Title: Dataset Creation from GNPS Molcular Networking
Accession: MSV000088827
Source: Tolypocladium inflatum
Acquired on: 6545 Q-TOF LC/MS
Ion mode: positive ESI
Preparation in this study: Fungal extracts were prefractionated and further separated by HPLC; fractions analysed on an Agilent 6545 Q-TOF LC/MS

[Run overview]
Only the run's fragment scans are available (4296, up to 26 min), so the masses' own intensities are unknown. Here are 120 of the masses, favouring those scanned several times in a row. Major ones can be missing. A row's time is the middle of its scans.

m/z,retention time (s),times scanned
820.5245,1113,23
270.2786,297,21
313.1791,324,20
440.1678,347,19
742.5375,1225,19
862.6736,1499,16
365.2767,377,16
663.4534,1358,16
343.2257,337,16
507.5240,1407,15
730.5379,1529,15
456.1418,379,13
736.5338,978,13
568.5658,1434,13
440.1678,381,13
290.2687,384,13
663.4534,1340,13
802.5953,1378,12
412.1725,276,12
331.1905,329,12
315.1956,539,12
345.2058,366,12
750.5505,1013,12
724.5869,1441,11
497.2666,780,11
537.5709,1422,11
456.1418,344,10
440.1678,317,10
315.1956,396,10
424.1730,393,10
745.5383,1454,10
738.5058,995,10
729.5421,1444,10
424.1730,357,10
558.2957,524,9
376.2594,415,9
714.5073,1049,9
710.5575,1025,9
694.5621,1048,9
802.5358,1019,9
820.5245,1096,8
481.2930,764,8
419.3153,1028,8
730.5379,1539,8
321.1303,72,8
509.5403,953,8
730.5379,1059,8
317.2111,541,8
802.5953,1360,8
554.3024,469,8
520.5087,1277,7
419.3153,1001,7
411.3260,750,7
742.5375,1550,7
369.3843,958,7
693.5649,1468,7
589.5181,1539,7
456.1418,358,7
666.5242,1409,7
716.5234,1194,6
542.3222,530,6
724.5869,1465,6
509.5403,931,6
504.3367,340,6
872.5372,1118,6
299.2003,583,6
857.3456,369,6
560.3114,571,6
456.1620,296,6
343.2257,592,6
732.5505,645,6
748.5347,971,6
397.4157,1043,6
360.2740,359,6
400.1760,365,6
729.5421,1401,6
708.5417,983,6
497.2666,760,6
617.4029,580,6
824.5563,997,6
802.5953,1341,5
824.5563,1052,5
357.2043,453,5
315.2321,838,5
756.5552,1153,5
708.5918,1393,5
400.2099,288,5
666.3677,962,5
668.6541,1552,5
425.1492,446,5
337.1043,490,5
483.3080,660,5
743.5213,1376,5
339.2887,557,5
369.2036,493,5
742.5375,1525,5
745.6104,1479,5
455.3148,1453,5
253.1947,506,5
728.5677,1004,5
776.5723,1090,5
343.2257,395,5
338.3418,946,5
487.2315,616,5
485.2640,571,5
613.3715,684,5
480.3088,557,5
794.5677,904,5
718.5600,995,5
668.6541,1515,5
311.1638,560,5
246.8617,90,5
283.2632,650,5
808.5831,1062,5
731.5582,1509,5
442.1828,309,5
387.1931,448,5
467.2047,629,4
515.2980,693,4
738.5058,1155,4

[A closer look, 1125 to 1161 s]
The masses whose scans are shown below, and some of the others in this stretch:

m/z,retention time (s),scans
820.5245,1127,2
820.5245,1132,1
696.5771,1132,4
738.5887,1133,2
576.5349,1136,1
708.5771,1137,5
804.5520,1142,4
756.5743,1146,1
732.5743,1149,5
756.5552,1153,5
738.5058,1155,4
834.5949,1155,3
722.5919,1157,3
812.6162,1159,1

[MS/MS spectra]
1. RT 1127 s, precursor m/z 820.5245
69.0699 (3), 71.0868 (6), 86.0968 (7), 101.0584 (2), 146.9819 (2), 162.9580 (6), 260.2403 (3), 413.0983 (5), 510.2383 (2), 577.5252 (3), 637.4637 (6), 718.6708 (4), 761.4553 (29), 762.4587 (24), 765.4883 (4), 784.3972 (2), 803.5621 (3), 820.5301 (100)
By mass alone: 86.0968 C5H12N+, 69.0699 C5H9+. No confident formula. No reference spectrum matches.

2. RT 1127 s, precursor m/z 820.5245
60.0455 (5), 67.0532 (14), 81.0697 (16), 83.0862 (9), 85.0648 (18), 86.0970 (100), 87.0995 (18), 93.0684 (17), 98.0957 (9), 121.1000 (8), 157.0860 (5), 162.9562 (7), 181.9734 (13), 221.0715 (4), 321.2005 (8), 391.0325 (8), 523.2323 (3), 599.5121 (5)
By mass alone: 157.0860 C8H13O3+, 86.0970 C5H12N+, 85.0648 C5H9O+, 81.0697 C6H9+. No confident formula. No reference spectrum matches.

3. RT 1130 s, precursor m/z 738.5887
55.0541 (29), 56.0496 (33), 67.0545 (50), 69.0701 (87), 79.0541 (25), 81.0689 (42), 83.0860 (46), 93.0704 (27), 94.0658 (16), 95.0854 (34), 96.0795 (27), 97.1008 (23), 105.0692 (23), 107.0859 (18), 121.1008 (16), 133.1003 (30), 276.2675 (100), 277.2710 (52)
Best ion formula, uncertain: C43H80NO8+.
Fragment ions:
- 55.0541 C4H7+
- 56.0496 C3H6N+
- 67.0545 C5H7+
- 69.0701 C5H9+
- 79.0541 C6H7+
- 83.0860 C6H11+
- 93.0704 C7H9+
- 94.0658 C6H8N+
- 95.0854 C7H11+
- 97.1008 C7H13+
- 105.0692 C8H9+
- 107.0859 C8H11+
- 121.1008 C9H13+
- 133.1003 C10H13+

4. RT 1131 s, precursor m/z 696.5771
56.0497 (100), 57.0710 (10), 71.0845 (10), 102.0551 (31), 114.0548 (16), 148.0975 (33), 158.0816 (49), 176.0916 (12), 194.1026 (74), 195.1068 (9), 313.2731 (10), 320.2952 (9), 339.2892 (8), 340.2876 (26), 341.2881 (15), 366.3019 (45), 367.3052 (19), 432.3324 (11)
Best ion formula, uncertain: C41H78NO7+.
Fragment ions:
- 71.0845 C5H11+
- 158.0816 C7H12NO3+
- 176.0916 C7H14NO4+
- 194.1026 C7H16NO5+
- 313.2731 C19H37O3+
- 320.2952 C21H38NO+
- 339.2892 C21H39O3+
- 432.3324 C23H46NO6+

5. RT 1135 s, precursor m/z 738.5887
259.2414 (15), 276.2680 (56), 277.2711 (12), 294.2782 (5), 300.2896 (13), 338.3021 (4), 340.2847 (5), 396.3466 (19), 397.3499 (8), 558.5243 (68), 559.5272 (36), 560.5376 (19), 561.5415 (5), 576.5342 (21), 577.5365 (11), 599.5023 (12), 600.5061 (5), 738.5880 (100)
Composition C43H80NO8+; not identified further. Class: Sphingolipids.
Fragment ions:
- 259.2414 C19H31+
- 276.2680 C19H34N+
- 294.2782 C19H36NO+
- 300.2896 C18H38NO2+
- 340.2847 C20H38NO3+
- 396.3466 C24H46NO3+
- 558.5243 C37H68NO2+ (C6H12O6 lost)
- 576.5342 C37H70NO3+ (C6H10O5 lost)
- 738.5880 C43H80NO8+ precursor

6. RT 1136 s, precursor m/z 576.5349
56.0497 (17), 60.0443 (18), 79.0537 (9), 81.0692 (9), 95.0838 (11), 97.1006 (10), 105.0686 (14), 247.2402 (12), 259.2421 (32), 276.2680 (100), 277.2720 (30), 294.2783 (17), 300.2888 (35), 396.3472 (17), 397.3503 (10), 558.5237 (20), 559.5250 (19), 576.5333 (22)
Composition C37H70NO3+; not identified further.
Fragment ions:
- 56.0497 C3H6N+
- 60.0443 C2H6NO+
- 79.0537 C6H7+
- 81.0692 C6H9+
- 97.1006 C7H13+
- 259.2421 C19H31+
- 276.2680 C19H34N+
- 294.2783 C19H36NO+
- 300.2888 C18H38NO2+
- 396.3472 C24H46NO3+ (C13H24 lost)
- 558.5237 C37H68NO2+ (H2O lost)
- 576.5333 C37H70NO3+ precursor

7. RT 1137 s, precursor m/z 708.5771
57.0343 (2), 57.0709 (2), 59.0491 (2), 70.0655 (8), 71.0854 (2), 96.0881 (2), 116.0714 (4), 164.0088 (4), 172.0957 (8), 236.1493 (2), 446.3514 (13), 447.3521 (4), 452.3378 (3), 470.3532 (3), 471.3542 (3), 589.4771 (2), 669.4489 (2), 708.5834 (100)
By mass alone: 71.0854 C5H11+, 70.0655 C4H8N+, 59.0491 C3H7O+. No confident formula. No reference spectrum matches.

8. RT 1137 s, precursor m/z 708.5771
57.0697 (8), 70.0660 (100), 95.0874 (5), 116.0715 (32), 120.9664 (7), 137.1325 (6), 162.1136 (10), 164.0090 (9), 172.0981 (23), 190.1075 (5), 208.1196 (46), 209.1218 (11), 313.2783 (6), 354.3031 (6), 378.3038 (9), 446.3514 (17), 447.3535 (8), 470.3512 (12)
By mass alone: 137.1325 C10H17+, 57.0697 C4H9+. No confident formula. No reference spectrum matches.

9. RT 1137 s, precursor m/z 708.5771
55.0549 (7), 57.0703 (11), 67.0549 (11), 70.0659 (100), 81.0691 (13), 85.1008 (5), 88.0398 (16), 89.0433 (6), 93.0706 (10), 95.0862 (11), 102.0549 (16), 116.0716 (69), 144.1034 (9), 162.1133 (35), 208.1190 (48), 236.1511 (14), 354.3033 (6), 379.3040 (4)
By mass alone: 102.0549 C4H8NO2+, 88.0398 C3H6NO2+, 57.0703 C4H9+. No confident formula. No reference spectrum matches.

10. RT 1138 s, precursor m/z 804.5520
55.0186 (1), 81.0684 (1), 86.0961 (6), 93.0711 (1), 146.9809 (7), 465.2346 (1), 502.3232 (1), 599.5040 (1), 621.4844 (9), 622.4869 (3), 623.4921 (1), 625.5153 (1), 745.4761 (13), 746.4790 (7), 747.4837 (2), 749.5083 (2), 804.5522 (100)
Tentatively the lipid PC 36:4 (C44H80NO8P, [M+Na]+). This scan alone may not settle the call.
Fragment ions:
- 55.0186 C3H3O+
- 86.0961 C5H12N+
- 146.9809 C2H5NaO4P+
- 599.5040 C39H67O4+
- 745.4761 C41H71NaO8P+ (C3H9N lost)
- 749.5083 C41H75NaO8P+ (C3H5N lost)
- 804.5522 C44H80NNaO8P+ precursor

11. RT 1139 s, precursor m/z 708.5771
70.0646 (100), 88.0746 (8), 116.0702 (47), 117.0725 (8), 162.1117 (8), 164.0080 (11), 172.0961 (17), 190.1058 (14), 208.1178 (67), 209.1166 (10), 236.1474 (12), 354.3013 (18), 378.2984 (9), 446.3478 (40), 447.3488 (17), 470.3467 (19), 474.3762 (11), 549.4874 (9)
By mass alone: 116.0702 C5H10NO2+, 70.0646 C4H8N+. No confident formula. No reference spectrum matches.

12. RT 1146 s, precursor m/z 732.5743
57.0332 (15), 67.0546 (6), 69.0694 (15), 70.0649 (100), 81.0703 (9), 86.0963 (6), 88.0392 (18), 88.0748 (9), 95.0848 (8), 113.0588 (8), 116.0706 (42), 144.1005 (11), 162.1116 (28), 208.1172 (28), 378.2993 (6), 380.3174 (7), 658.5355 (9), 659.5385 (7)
By mass alone: 116.0706 C5H10NO2+, 88.0392 C3H6NO2+, 86.0963 C5H12N+, 81.0703 C6H9+, 70.0649 C4H8N+, 69.0694 C5H9+, 67.0546 C5H7+, 57.0332 C3H5O+. No confident formula. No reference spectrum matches.

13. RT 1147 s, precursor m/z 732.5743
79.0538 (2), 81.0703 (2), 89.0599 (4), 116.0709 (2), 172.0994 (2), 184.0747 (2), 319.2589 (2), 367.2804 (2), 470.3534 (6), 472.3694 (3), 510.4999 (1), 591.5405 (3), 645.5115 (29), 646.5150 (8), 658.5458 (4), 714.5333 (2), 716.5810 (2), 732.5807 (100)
By mass alone: 116.0709 C5H10NO2+, 89.0599 C4H9O2+, 81.0703 C6H9+, 79.0538 C6H7+. No confident formula. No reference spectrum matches.

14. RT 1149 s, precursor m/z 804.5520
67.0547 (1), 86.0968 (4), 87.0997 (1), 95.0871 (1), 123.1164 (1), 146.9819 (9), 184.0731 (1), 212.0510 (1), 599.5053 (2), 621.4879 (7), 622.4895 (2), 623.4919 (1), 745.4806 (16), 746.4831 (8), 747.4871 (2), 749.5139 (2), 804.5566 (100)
By mass alone: 123.1164 C9H15+, 86.0968 C5H12N+. No confident formula. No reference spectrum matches.

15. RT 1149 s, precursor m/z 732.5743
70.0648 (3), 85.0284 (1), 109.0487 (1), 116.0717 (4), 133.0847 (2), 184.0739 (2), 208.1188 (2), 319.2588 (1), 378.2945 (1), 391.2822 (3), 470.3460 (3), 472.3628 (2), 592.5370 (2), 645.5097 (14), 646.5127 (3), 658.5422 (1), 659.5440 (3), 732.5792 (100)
By mass alone: 85.0284 C4H5O2+, 70.0648 C4H8N+. No confident formula. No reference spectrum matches.

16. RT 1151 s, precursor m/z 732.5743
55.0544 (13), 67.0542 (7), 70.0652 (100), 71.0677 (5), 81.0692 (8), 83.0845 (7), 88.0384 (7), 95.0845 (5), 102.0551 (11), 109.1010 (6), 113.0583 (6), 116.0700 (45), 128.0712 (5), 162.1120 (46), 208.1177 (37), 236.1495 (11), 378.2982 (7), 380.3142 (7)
By mass alone: 128.0712 C6H10NO2+, 116.0700 C5H10NO2+, 109.1010 C8H13+, 102.0551 C4H8NO2+, 70.0652 C4H8N+, 67.0542 C5H7+, 55.0544 C4H7+. No confident formula. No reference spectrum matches.

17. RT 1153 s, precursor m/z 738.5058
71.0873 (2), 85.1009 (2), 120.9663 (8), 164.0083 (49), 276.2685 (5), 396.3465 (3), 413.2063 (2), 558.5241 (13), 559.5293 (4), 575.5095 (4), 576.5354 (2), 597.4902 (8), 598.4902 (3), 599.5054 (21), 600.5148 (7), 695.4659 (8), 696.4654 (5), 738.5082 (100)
Probably PE 34:2, C39H74NO8P, as [M+Na]+. This scan alone may not settle the call.
Fragment ions:
- 85.1009 C6H13+
- 164.0083 C2H8NNaO4P+
- 276.2685 C19H34N+
- 396.3465 C24H46NO3+
- 413.2063 C19H35NaO6P+
- 558.5241 C37H68NO2+ (C2H6NaO6P lost)
- 576.5354 C37H70NO3+ (C2H4NaO5P lost)
- 738.5082 C39H74NNaO8P+ precursor

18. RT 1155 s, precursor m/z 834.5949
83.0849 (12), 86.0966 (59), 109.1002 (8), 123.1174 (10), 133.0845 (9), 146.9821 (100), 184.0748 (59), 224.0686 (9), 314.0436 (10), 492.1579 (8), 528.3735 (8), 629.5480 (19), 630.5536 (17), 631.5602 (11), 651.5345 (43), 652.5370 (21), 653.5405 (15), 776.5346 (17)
By mass alone: 86.0966 C5H12N+. No confident formula. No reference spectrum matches.

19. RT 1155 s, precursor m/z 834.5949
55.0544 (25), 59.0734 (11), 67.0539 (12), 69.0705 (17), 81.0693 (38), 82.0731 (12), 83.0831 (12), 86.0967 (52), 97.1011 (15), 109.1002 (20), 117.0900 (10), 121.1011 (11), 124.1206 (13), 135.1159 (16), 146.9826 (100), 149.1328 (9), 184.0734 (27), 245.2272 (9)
By mass alone: 149.1328 C11H17+, 121.1011 C9H13+, 97.1011 C7H13+, 86.0967 C5H12N+, 67.0539 C5H7+, 55.0544 C4H7+. No confident formula. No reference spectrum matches.

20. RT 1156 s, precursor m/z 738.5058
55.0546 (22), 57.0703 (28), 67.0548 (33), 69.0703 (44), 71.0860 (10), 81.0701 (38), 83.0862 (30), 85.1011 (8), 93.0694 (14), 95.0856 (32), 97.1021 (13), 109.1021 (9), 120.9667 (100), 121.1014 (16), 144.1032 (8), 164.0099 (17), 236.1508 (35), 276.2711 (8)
Best ion formula, uncertain: C39H74NNaO8P+. Class: Glycerophospholipids.
Fragment ions:
- 55.0546 C4H7+
- 57.0703 C4H9+
- 67.0548 C5H7+
- 69.0703 C5H9+
- 71.0860 C5H11+
- 81.0701 C6H9+
- 83.0862 C6H11+
- 85.1011 C6H13+
- 93.0694 C7H9+
- 95.0856 C7H11+
- 97.1021 C7H13+
- 109.1021 C8H13+
- 121.1014 C9H13+

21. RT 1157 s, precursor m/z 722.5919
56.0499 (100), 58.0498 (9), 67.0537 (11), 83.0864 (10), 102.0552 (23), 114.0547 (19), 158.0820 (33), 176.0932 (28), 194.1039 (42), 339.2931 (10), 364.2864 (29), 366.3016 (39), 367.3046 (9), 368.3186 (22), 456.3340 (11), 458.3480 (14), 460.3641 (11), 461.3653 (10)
By mass alone: 114.0547 C5H8NO2+, 102.0552 C4H8NO2+, 67.0537 C5H7+, 56.0499 C3H6N+. No confident formula. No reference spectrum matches.

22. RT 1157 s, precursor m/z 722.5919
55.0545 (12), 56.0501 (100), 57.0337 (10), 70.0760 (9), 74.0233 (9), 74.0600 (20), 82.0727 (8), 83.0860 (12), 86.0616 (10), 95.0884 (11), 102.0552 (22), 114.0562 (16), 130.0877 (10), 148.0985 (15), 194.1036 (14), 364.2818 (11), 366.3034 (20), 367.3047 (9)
By mass alone: 102.0552 C4H8NO2+, 83.0860 C6H11+, 74.0600 C3H8NO+, 74.0233 C2H4NO2+, 57.0337 C3H5O+, 55.0545 C4H7+. No confident formula. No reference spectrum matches.

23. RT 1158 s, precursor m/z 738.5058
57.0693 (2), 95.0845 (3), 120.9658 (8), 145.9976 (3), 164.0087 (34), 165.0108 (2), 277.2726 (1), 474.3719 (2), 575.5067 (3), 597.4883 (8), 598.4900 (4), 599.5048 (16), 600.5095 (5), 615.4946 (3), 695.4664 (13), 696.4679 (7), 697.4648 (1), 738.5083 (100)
Probably PE 34:2, C39H74NO8P, as [M+Na]+. This scan alone may not settle the call.
Fragment ions:
- 57.0693 C4H9+
- 95.0845 C7H11+
- 145.9976 C2H6NNaO3P+
- 164.0087 C2H8NNaO4P+
- 474.3719 C26H53NO4P+
- 615.4946 C37H68NaO5+ (C2H6NO3P lost)
- 738.5083 C39H74NNaO8P+ precursor

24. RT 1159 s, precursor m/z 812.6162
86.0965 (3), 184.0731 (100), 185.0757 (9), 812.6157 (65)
[M+H]+ of PC 38:3, C46H86NO8P (rule-based lipid annotation).
Fragment ions:
- 184.0731 C5H15NO4P+
- 812.6157 C46H87NO8P+ precursor

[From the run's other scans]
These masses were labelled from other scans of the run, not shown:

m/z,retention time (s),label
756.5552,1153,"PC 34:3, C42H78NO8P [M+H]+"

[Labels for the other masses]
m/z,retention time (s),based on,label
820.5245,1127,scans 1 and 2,unassigned
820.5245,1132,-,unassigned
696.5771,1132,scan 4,tentatively C41H78NO7+
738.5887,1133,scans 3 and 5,tentatively C43H80NO8+
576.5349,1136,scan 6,C37H70NO3+
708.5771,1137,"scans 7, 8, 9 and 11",unassigned
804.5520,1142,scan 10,"tentatively PC 36:4, C44H80NO8P [M+Na]+"
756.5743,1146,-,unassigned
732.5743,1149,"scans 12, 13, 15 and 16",unassigned
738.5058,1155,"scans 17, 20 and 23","likely PE 34:2, C39H74NO8P [M+Na]+"
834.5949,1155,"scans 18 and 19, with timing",probably [M+Na]+ of the molecule that gives 812.6162 (PC 38:3)
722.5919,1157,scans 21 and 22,unassigned
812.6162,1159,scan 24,"PC 38:3, C46H86NO8P [M+H]+"

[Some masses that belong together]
- At 1159 s, 2 masses probably come from one molecule, PC 38:3 (C46H86NO8P): 812.6162 [M+H]+ and 834.5949 [M+Na]+.